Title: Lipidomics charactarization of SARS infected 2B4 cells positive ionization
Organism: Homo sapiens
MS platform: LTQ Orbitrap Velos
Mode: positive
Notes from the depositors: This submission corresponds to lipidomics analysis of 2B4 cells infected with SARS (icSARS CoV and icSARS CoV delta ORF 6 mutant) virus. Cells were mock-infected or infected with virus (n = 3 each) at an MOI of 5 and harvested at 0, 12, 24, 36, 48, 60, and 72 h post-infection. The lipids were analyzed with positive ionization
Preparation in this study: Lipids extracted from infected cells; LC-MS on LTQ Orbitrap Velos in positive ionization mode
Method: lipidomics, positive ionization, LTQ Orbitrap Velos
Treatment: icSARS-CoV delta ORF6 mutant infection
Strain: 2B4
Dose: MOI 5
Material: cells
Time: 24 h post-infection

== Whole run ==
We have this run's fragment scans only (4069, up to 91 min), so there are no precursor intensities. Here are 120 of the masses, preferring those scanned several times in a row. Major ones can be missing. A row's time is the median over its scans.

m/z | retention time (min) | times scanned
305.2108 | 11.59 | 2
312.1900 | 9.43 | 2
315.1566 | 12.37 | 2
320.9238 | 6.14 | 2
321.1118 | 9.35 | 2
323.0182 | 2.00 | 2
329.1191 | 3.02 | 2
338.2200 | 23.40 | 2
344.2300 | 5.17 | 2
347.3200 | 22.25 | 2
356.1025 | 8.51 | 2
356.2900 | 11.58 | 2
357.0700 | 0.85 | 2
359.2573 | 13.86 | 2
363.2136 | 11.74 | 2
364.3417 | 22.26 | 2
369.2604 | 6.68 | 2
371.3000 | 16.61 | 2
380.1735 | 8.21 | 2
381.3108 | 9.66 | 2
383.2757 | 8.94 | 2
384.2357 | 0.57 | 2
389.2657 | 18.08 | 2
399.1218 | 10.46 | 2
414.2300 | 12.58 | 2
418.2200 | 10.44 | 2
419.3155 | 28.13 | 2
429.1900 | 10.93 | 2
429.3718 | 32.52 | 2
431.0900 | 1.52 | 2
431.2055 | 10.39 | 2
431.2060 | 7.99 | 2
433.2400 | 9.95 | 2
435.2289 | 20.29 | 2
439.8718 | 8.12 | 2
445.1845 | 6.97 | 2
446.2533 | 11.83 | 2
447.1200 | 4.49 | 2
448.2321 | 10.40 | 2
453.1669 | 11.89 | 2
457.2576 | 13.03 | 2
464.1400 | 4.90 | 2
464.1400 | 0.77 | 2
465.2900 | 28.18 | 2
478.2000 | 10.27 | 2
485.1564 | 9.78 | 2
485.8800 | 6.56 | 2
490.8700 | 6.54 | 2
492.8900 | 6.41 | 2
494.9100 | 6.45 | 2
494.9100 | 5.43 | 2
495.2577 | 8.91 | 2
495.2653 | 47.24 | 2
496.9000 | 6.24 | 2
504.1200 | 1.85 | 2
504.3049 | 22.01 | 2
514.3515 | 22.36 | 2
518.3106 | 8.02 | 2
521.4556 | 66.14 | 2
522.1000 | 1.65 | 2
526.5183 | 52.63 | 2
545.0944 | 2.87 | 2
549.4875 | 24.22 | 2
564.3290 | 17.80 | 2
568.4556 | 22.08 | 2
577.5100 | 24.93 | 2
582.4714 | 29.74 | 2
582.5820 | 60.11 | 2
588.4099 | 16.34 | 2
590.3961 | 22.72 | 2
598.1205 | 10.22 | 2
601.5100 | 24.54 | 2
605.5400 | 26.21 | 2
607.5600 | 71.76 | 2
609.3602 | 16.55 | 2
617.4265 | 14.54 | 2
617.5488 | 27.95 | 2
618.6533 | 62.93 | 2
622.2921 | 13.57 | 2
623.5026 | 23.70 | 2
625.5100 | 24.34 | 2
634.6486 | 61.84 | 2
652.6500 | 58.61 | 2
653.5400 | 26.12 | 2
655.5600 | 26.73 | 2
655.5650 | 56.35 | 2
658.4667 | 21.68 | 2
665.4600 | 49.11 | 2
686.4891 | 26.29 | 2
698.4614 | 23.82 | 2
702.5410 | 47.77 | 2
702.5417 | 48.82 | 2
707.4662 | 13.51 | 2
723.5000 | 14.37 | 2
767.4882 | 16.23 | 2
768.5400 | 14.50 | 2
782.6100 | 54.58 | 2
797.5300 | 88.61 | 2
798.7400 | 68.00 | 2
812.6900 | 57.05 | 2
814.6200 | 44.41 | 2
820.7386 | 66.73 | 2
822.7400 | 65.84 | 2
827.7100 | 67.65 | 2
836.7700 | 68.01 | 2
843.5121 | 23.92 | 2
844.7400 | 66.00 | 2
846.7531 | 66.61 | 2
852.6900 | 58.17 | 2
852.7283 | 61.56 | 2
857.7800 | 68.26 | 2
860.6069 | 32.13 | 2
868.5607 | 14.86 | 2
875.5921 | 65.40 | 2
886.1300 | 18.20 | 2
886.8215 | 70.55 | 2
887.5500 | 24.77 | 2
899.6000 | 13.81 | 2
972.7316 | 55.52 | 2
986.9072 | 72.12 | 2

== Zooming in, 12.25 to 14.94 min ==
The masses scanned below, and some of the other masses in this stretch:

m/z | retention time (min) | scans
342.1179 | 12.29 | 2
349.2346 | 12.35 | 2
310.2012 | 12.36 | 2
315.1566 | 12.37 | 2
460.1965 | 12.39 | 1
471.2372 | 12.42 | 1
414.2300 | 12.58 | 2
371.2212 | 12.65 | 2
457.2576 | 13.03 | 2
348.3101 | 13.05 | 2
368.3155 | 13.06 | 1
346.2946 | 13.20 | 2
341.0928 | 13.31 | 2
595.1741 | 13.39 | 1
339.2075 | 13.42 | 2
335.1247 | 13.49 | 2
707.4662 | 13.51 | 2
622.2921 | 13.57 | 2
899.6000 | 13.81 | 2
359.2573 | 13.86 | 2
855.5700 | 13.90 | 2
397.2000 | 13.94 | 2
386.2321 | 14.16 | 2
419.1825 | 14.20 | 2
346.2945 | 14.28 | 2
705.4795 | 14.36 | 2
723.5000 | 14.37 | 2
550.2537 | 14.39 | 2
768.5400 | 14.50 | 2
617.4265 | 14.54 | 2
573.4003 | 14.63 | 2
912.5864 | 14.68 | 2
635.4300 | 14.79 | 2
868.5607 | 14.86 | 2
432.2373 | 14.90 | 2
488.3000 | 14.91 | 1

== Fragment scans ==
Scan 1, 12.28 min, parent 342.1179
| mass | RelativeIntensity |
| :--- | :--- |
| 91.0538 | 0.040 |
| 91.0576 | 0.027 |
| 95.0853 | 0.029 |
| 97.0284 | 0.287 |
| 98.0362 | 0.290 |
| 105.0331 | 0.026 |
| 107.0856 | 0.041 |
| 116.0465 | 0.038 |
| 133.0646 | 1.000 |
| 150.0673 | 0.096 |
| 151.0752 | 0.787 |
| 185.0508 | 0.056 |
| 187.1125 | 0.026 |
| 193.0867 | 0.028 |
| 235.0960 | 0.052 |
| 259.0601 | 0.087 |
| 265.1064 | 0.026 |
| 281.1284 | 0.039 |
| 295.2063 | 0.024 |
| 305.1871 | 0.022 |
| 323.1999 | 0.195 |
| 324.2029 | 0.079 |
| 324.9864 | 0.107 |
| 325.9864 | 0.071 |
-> Ranked ion formulas (unconfirmed): C15H20NO8+, score 0.66. Under C15H20NO8+: assigned product ions: 259.0601 C14H11O5+, 235.0960 C13H15O4+, 151.0752 C9H11O2+, 133.0646 C9H9O+, 107.0856 C8H11+, 97.0284 C5H5O2+.

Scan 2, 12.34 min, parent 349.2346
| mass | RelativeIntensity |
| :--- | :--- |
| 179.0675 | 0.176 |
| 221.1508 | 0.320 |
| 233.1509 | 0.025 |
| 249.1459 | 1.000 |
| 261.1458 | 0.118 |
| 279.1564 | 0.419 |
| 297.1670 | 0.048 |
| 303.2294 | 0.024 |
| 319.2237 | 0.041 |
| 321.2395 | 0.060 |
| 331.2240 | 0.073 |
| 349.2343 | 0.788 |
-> Ranked ion formulas (unconfirmed): C19H34NaO4+, score 0.37.

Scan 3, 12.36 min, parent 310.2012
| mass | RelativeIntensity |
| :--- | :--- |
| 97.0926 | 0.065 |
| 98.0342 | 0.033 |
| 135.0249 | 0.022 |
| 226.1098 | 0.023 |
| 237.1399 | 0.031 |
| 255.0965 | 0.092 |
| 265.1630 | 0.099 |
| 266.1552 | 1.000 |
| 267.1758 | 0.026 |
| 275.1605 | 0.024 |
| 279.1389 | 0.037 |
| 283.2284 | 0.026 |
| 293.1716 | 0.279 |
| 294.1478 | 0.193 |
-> Tentative composition C17H28NO4+. This scan alone may not settle the call. Much of the strong signal is not assigned to this ion.

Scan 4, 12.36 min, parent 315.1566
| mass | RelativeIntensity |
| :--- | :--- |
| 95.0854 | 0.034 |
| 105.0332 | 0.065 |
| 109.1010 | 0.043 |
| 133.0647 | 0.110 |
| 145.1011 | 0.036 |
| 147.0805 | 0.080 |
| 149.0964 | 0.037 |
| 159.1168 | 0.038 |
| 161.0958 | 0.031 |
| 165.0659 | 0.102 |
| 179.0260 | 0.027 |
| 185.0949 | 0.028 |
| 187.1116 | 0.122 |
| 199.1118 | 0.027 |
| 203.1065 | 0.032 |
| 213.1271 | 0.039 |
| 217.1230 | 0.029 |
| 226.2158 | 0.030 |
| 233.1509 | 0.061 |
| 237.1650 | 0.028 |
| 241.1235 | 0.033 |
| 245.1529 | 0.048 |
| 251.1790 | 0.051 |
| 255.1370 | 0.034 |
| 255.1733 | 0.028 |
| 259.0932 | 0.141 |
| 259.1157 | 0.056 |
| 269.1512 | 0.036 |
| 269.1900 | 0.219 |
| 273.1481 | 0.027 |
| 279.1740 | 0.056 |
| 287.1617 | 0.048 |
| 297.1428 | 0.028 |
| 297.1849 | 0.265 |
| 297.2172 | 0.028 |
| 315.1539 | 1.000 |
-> Neutral losses: CO to 287.1617, CH2O2 to 269.1512, C4H8 to 259.0932, C2H4O2 to 255.1370. By mass alone: 159.1168 C12H15+, 149.0964 C10H13O+, 145.1011 C11H13+, 109.1010 C8H13+, 95.0854 C7H11+.

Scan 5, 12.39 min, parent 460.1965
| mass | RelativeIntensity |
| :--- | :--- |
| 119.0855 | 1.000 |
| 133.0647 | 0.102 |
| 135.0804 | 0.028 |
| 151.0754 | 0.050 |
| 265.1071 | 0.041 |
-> Ranked ion formulas (unconfirmed): C24H30NO8+, score 0.83. Top candidate: [M+NH4]+ of C24H26O8. Under C24H30NO8+: fragment formulas: 265.1071 C14H17O5+, 151.0754 C9H11O2+, 133.0647 C9H9O+, 119.0855 C9H11+.

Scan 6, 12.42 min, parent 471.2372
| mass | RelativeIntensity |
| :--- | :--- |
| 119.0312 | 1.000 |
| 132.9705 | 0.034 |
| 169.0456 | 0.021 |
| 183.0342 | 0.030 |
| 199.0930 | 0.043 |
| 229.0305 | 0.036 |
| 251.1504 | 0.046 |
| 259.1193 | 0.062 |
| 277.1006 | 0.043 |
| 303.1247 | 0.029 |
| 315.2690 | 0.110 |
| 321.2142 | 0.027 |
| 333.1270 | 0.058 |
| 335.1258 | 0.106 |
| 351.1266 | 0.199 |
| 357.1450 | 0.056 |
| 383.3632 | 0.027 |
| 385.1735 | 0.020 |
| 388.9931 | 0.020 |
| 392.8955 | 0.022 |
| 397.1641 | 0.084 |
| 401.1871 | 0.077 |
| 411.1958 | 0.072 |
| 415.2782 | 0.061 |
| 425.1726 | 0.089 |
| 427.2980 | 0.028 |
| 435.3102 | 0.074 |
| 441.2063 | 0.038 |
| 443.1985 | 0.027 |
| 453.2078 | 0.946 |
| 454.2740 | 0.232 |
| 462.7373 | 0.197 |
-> Tentative composition C27H35O7+. This scan alone may not settle the call. Much of the strong signal is not assigned to this ion.

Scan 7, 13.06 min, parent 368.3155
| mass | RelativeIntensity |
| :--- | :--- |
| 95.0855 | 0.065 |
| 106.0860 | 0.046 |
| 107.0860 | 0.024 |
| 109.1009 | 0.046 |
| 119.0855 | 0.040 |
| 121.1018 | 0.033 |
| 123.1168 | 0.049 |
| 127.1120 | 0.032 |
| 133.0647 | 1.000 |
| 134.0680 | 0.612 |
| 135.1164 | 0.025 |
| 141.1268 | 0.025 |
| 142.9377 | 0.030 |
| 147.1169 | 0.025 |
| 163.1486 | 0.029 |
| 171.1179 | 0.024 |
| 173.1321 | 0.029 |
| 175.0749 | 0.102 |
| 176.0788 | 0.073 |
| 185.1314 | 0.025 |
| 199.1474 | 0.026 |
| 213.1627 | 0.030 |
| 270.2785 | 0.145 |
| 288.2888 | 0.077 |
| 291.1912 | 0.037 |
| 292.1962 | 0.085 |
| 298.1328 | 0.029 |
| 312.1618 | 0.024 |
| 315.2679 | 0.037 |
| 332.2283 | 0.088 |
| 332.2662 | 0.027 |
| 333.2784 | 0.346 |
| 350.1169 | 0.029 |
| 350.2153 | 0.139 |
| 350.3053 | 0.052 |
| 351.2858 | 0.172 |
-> C22H42NO3+; most likely C22H38O3 as [M+NH4]+. No structure assigned.
Peaks:
95.0855: C7H11+
109.1009: C8H13+
119.0855: C9H11+
123.1168: C9H15+
133.0647: C9H9O+
270.2785: C17H36NO+ loss of C5H6O2
288.2888: C17H38NO2+ loss of C5H4O
333.2784: C22H37O2+ loss of H2O + NH3
350.3053: C22H40NO2+ loss of H2O

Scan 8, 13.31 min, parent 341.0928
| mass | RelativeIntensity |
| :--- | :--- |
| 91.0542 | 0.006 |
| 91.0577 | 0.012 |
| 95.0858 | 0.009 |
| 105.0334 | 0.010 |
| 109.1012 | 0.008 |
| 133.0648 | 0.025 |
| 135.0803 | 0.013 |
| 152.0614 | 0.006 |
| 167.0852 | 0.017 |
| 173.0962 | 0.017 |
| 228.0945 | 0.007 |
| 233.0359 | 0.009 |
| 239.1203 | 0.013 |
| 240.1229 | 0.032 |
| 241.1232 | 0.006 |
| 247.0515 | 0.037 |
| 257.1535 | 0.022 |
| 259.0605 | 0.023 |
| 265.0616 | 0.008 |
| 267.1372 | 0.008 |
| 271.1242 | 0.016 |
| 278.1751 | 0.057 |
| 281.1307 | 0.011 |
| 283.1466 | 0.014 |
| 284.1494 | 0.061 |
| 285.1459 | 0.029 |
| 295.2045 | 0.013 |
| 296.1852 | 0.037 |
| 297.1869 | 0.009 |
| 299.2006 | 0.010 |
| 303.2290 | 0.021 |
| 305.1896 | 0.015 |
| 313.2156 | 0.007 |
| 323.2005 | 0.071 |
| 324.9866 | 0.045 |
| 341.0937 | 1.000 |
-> By mass alone: 135.0803 C9H11O+, 109.1012 C8H13+, 95.0858 C7H11+, 91.0542 C7H7+.

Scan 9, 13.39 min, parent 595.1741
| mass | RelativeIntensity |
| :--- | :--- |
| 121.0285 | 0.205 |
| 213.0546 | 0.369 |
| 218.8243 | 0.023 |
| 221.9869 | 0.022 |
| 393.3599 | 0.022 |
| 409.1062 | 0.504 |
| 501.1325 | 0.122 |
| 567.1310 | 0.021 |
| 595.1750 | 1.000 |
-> Tentative composition C38H27O7+.
Peaks:
121.0285: C7H5O2+
213.0546: C13H9O3+
409.1062: C26H17O5+
501.1325: C32H21O6+ loss of C6H6O
595.1750: C38H27O7+ (precursor)

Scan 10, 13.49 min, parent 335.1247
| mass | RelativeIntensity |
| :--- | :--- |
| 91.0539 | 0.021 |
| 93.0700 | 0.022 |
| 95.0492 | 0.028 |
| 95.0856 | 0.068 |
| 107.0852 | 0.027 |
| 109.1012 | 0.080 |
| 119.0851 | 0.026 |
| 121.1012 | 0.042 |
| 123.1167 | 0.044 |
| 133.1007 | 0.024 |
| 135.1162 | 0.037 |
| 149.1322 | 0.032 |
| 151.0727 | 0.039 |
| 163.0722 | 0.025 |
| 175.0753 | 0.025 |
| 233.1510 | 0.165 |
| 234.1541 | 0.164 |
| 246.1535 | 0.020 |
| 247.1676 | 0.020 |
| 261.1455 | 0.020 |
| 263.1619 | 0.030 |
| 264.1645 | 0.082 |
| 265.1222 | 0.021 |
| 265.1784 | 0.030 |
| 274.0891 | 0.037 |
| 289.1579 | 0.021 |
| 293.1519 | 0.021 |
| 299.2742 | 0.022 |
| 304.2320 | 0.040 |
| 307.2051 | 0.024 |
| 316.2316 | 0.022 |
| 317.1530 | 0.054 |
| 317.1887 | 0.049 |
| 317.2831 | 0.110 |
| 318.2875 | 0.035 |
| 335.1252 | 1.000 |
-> Ion formula C19H20NaO4+; adduct and structure open. Another ion of the same compound would help confirm this.

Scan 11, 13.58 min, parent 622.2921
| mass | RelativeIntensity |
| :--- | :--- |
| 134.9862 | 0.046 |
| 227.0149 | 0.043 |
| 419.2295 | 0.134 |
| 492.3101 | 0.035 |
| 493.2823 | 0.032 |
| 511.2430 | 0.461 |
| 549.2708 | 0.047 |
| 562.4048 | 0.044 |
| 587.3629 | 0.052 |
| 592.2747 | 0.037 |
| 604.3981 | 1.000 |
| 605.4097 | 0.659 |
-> Ion formula C36H45ClNO6+; adduct and structure open. This scan alone may not settle the call. Much of the strong signal is not assigned to this ion.

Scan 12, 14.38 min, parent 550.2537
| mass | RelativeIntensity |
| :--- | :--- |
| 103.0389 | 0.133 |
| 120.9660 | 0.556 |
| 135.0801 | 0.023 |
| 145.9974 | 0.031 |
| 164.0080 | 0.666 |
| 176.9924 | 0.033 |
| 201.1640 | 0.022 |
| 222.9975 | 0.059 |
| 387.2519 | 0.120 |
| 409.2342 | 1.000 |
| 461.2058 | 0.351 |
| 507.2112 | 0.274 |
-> Tentative composition C26H42NNaO8P+. Another ion of the same compound would help confirm this.
Peaks:
103.0389: C4H7O3+
164.0080: C2H8NNaO4P+
222.9975: C4H9NaO7P+
409.2342: C24H34NaO4+
461.2058: C23H35NaO6P+ loss of C3H7NO2
507.2112: C24H37NaO8P+ loss of C2H5N

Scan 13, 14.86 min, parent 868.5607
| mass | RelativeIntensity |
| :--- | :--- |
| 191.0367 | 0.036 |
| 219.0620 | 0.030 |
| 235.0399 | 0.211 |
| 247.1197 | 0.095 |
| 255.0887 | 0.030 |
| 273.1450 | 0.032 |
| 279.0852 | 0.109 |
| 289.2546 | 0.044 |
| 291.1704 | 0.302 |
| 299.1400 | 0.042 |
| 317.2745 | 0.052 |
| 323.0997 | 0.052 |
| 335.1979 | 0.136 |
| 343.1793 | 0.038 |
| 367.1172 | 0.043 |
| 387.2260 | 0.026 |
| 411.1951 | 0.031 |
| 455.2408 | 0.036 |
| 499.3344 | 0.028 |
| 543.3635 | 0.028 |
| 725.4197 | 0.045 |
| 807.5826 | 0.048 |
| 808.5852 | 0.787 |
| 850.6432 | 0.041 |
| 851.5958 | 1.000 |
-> Ion formula C43H82NO16+; adduct and structure open. This scan alone may not settle the call.

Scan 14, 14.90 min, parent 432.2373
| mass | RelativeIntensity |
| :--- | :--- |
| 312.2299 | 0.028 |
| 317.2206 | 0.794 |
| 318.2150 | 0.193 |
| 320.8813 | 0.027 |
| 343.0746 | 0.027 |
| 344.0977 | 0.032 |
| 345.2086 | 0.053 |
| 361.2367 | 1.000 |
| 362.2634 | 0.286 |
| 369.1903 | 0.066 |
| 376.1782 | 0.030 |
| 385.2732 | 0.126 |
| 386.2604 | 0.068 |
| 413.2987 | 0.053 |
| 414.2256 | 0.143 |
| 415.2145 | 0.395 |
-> Tentative composition C24H34NO6+.

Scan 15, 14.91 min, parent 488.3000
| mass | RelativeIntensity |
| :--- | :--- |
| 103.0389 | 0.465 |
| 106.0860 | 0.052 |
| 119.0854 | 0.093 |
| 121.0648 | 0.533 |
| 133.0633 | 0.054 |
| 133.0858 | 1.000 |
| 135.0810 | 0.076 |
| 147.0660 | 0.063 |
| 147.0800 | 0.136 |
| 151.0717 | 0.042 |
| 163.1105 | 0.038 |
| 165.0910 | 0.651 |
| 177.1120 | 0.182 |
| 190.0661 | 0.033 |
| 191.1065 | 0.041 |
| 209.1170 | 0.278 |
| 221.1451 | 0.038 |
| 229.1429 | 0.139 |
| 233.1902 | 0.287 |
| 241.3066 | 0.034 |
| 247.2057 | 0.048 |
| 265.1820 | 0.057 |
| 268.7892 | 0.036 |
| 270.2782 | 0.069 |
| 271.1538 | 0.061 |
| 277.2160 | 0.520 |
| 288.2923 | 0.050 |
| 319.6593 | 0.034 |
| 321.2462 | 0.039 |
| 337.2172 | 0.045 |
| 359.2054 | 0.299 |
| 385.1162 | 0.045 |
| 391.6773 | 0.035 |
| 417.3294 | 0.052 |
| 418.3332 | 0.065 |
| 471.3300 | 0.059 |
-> Ranked ion formulas (unconfirmed): C28H42NO6+, score 0.82. Under C28H42NO6+: fragments: 337.2172 C23H29O2+, 277.2160 C18H29O2+, 271.1538 C14H23O5+, 270.2782 C17H36NO+, 247.2057 C17H27O+, 233.1902 C16H25O+, 229.1429 C12H21O4+, 209.1170 C12H17O3+, 191.1065 C12H15O2+, 165.0910 C10H13O2+, 147.0800 C10H11O+, 147.0660 C6H11O4+, 135.0810 C9H11O+, 121.0648 C8H9O+, 119.0854 C9H11+, 106.0860 C4H12NO2+, 103.0389 C4H7O3+.

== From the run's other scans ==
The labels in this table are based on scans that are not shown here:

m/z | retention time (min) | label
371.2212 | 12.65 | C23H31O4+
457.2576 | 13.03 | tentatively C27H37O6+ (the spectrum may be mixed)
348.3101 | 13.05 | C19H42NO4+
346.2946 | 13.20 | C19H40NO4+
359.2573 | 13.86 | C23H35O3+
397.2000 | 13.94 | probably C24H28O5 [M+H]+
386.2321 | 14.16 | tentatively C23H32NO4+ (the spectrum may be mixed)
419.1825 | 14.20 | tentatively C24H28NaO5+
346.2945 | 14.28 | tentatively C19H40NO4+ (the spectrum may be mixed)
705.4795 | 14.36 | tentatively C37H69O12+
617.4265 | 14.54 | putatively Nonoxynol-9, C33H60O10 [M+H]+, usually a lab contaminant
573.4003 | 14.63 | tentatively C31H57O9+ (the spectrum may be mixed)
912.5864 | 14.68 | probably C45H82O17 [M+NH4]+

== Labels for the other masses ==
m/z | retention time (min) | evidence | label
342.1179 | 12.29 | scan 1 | unlabelled
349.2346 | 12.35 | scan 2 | unlabelled
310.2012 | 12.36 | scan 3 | tentatively C17H28NO4+ (the spectrum may be mixed)
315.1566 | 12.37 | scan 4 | unlabelled
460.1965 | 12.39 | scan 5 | unlabelled
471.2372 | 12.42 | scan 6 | tentatively C27H35O7+ (the spectrum may be mixed)
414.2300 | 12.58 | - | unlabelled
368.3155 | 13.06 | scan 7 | probably C22H38O3 [M+NH4]+
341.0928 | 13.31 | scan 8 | unlabelled
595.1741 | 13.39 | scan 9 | tentatively C38H27O7+
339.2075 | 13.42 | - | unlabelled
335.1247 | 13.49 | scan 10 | probably C19H20NaO4+
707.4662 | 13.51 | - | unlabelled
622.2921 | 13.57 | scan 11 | probably C36H45ClNO6+ (the spectrum may be mixed)
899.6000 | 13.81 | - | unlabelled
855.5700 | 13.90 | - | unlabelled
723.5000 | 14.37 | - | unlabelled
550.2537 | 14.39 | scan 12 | tentatively C26H42NNaO8P+
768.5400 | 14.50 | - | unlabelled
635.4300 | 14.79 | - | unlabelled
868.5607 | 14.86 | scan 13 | probably C43H82NO16+
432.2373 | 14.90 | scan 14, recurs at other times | tentatively C24H34NO6+ (perhaps background, or a peak's tail)
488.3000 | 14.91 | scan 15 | unlabelled